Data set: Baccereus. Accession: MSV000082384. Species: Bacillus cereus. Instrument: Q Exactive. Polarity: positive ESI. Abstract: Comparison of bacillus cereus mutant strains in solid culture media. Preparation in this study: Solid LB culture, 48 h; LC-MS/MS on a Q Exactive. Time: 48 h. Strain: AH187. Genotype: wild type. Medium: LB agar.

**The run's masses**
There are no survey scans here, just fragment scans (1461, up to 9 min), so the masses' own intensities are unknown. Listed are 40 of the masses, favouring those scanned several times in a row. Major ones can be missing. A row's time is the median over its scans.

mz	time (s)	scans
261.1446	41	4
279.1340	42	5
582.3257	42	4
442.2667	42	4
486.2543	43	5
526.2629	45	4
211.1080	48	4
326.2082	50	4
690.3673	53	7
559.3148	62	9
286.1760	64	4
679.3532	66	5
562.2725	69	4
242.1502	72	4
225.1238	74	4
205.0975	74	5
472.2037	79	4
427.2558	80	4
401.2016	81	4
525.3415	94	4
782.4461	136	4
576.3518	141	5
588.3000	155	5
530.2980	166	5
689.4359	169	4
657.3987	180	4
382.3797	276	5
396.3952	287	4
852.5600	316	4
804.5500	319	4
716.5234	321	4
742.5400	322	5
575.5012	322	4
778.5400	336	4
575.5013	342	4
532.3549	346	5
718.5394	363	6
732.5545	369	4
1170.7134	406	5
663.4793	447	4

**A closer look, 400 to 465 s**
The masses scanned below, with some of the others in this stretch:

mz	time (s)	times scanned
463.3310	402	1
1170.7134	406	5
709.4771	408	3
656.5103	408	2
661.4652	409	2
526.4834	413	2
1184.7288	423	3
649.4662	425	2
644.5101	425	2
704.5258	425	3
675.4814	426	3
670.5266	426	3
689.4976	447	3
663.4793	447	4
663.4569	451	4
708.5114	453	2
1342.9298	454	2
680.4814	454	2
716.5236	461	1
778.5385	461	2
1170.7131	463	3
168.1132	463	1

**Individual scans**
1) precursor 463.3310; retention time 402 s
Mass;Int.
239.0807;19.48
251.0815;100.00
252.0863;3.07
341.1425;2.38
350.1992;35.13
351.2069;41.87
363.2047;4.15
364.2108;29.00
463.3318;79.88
Tentatively 1,4-bis(octylamino)anthracene-9,10-dione, CCCCCCCCNc1ccc(NCCCCCCCC)c2c1C(=O)c1ccccc1C2=O or a related isomer (C30H42N2O2, [M+H]+). (p = 0.53).
Possible structures for C30H42N2O2 [M+H]+ (probability):
  1,4-bis(octylamino)anthracene-9,10-dione, CCCCCCCCNc1ccc(NCCCCCCCC)c2c1C(=O)c1ccccc1C2=O, p=0.26
  1,4-bis(2-ethylhexylamino)anthracene-9,10-dione, CCCCC(CC)CNc1ccc(NCC(CC)CCCC)c2c1C(=O)c1ccccc1C2=O, p=0.26
  none of these, p=0.48
Fragment ions:
  m/z 463.3318 C30H43N2O2+ (precursor)
  m/z 351.2069 C22H27N2O2+ (C8H16 lost)
  m/z 350.1992 C22H26N2O2+•
  m/z 251.0815 C15H11N2O2+
  m/z 239.0807 C14H11N2O2+

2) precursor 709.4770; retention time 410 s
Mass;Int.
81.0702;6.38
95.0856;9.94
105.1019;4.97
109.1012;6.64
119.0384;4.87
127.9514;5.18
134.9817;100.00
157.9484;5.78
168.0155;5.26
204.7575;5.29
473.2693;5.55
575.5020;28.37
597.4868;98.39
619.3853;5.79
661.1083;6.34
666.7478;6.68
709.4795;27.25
Likely formula C38H71O8P ([M+Na]+, ion C38H71NaO8P+). (p = 0.96).
Fragment ions:
  m/z 709.4795 C38H71NaO8P+ (precursor)
  m/z 134.9817 CH5NaO4P+
  m/z 109.1012 C8H13+
  m/z 95.0856 C7H11+
  m/z 81.0702 C6H9+

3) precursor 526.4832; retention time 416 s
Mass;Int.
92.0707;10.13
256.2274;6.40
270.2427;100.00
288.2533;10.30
Composition C32H64NO4+; not identified further. (p = 1.00).
Fragment ions:
  m/z 288.2533 C16H34NO3+
  m/z 270.2427 C16H32NO2+
  m/z 256.2274 C15H30NO2+
  m/z 92.0707 C3H10NO2+

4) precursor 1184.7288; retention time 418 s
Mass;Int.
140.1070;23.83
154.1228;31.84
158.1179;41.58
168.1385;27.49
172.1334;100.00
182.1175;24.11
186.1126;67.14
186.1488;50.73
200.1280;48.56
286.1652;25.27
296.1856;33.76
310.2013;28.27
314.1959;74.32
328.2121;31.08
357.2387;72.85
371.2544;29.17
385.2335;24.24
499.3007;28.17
Likely formula C58H98N6O18 ([M+NH4]+, ion C58H102N7O18+). (p = 0.97).
Possible structures for C58H98N6O18 [M+NH4]+ (probability):
  CC(C)CC1NC(=O)C(C(C)C)OC(=O)C(C)NC(=O)C(CC(C)C)OC(=O)C(C(C)C)NC(=O)C(C(C)C)OC(=O)C(C)NC(=O)C(CC(C)C)OC(=O)C(C(C)C)NC(=O)C(C(C)C)OC(=O)C(C)NC(=O)C(CC(C)C)OC1=O, p=0.12
  CC(C)CC1OC(=O)C(C)NC(=O)C(CC(C)C)OC(=O)C(C(C)C)NC(=O)C(C(C)C)OC(=O)C(C)NC(=O)C(CC(C)C)OC(=O)C(C(C)C)NC(=O)C(C(C)C)OC(=O)C(C)NC(=O)C(CC(C)C)OC(=O)C(C(C)C)NC1=O, p=0.09
  Homocereulide, CCC(C)C1OC(=O)C(C)NC(=O)C(CC(C)C)OC(=O)C(C(C)C)NC(=O)C(C(C)C)OC(=O)C(C)NC(=O)C(CC(C)C)OC(=O)C(C(C)C)NC(=O)C(C(C)C)OC(=O)C(C)NC(=O)C(CC(C)C)OC(=O)C(C(C)C)NC1=O, p=0.04
  none of these, p=0.75
Fragment ions:
  m/z 314.1959 C16H28NO5+
  m/z 310.2013 C17H28NO4+
  m/z 296.1856 C16H26NO4+
  m/z 200.1280 C10H18NO3+
  m/z 186.1488 C10H20NO2+
  m/z 186.1126 C9H16NO3+
  m/z 182.1175 C10H16NO2+
  m/z 172.1334 C9H18NO2+
  m/z 168.1385 C10H18NO+
  m/z 158.1179 C8H16NO2+
  m/z 154.1228 C9H16NO+
  m/z 140.1070 C8H14NO+

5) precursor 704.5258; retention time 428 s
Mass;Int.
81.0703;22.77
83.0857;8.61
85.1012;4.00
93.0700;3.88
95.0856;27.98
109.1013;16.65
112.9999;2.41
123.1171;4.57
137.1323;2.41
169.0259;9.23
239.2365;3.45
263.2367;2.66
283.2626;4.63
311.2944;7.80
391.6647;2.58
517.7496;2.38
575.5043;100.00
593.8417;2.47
Composition C38H75NO8P+; not identified further. (p = 1.00).
Fragment ions:
  m/z 575.5043 C37H67O4+
  m/z 311.2944 C20H39O2+
  m/z 283.2626 C18H35O2+
  m/z 169.0259 C4H10O5P+
  m/z 123.1171 C9H15+
  m/z 109.1013 C8H13+
  m/z 95.0856 C7H11+
  m/z 85.1012 C6H13+
  m/z 83.0857 C6H11+
  m/z 81.0703 C6H9+

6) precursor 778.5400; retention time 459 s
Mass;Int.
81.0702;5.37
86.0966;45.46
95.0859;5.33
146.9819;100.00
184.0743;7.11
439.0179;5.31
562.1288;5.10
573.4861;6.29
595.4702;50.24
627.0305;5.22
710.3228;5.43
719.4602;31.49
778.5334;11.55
Likely formula C42H78NO8P ([M+Na]+, ion C42H78NNaO8P+). (p = 0.91).
Fragment ions:
  m/z 778.5334 C42H78NNaO8P+ (precursor)
  m/z 719.4602 C39H69NaO8P+ (C3H9N lost)
  m/z 146.9819 C2H5NaO4P+
  m/z 95.0859 C7H11+
  m/z 86.0966 C5H12N+
  m/z 81.0702 C6H9+

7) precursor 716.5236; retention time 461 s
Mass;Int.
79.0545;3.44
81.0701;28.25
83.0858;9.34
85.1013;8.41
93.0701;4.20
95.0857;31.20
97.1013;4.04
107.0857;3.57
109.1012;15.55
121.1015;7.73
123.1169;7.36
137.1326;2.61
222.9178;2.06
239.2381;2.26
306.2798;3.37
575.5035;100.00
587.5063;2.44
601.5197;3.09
Level 3: PE 34:2 | C39H74NO8P | [M+H]+. Only the total of carbons and double bonds is known.
Fragment ions:
  m/z 575.5035 C37H67O4+ (C2H8NO4P lost)
  m/z 123.1169 C9H15+
  m/z 121.1015 C9H13+
  m/z 109.1012 C8H13+
  m/z 97.1013 C7H13+
  m/z 95.0857 C7H11+
  m/z 93.0701 C7H9+
  m/z 85.1013 C6H13+
  m/z 83.0858 C6H11+
  m/z 81.0701 C6H9+

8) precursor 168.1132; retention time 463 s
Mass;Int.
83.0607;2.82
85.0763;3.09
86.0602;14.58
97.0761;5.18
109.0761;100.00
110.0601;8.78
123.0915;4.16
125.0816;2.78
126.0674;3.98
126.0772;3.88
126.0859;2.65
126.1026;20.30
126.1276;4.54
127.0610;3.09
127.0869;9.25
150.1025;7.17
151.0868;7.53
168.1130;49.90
Likely formula C8H13N3O ([M+H]+, ion C8H14N3O+). (p = 0.72).
Fragment ions:
  m/z 168.1130 C8H14N3O+ (precursor)
  m/z 151.0868 C8H11N2O+ (NH3 lost)
  m/z 150.1025 C8H12N3+ (H2O lost)
  m/z 127.0869 C6H11N2O+ (C2H3N lost)
  m/z 126.1026 C6H12N3+ (C2H2O lost)
  m/z 123.0915 C7H11N2+ (CH3NO lost)
  m/z 110.0601 C6H8NO+ (C2H6N2 lost)
  m/z 109.0761 C6H9N2+ (C2H5NO lost)
  m/z 97.0761 C5H9N2+ (C3H5NO lost)
  m/z 86.0602 C4H8NO+ (C4H6N2 lost)

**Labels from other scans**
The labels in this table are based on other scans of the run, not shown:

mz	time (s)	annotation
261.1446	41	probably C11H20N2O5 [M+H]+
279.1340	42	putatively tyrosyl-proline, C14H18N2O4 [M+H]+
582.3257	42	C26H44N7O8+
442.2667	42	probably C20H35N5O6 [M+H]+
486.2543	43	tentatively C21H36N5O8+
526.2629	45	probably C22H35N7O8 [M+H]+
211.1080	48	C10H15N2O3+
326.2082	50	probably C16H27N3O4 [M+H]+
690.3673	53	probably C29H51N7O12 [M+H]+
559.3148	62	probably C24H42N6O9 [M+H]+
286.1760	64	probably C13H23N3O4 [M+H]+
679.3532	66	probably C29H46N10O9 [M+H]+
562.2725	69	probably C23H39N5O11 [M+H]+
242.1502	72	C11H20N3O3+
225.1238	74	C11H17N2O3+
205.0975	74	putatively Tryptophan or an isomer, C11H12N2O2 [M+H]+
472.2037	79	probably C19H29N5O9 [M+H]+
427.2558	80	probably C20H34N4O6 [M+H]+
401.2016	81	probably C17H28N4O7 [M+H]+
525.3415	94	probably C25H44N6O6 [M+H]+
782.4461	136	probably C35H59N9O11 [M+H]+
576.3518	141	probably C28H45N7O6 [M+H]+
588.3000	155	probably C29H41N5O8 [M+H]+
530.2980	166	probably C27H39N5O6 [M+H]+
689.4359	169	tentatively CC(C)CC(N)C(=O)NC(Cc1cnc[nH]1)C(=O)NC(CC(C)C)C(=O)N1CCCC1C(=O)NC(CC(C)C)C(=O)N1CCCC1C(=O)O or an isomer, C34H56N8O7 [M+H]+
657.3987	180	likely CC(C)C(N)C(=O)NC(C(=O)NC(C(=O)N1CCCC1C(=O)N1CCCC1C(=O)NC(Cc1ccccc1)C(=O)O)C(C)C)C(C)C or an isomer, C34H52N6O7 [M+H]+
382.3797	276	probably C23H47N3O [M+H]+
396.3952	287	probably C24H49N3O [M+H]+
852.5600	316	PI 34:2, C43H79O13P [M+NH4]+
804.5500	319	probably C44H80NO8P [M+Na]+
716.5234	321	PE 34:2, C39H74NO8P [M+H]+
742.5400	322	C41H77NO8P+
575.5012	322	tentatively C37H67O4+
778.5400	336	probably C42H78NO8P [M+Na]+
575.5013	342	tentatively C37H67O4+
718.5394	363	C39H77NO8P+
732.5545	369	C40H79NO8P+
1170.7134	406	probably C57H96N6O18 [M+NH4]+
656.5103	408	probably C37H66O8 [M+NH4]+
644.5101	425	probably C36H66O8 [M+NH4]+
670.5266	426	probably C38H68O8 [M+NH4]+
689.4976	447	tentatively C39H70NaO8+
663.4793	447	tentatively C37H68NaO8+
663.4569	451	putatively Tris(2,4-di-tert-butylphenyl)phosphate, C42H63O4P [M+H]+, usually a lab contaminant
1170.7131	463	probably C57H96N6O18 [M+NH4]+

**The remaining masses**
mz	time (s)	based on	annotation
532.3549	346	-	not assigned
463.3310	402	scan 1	tentatively 1,4-bis(octylamino)anthracene-9,10-dione or an isomer, C30H42N2O2 [M+H]+, usually a lab contaminant
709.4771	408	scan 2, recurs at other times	probably C38H71O8P [M+Na]+ (perhaps background, or a peak's tail)
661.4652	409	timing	probably [M+Na]+ of the molecule that gives 656.5103 (C37H66O8)
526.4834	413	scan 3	C32H64NO4+
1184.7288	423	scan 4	probably C58H98N6O18 [M+NH4]+
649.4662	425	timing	probably [M+Na]+ of the molecule that gives 644.5101 (C36H66O8)
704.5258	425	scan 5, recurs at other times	C38H75NO8P+ (perhaps background, or a peak's tail)
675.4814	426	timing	probably [M+Na]+ of the molecule that gives 670.5266 (C38H68O8)
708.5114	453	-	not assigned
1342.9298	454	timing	probably [2M+NH4]+ of the molecule that gives 663.4569 (putatively Tris(2,4-di-tert-butylphenyl)phosphate), usually a lab contaminant
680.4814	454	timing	probably [M+NH4]+ of the molecule that gives 663.4569 (putatively Tris(2,4-di-tert-butylphenyl)phosphate), usually a lab contaminant
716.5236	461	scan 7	PE 34:2, C39H74NO8P [M+H]+
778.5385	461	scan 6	probably C42H78NO8P [M+Na]+
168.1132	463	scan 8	probably C8H13N3O [M+H]+

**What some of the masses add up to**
- At 408 s, 2 masses probably come from one molecule, C37H66O8: 656.5103 [M+NH4]+ and 661.4652 [M+Na]+.
- At 425 s, 2 masses probably come from one molecule, C36H66O8: 644.5101 [M+NH4]+ and 649.4662 [M+Na]+.
- At 426 s, 2 masses probably come from one molecule, C38H68O8: 670.5266 [M+NH4]+ and 675.4814 [M+Na]+.
- At 451 s, 3 masses probably come from one molecule, putatively Tris(2,4-di-tert-butylphenyl)phosphate (C42H63O4P), usually a lab contaminant: 663.4569 [M+H]+, 680.4814 [M+NH4]+ and 1342.9298 [2M+NH4]+.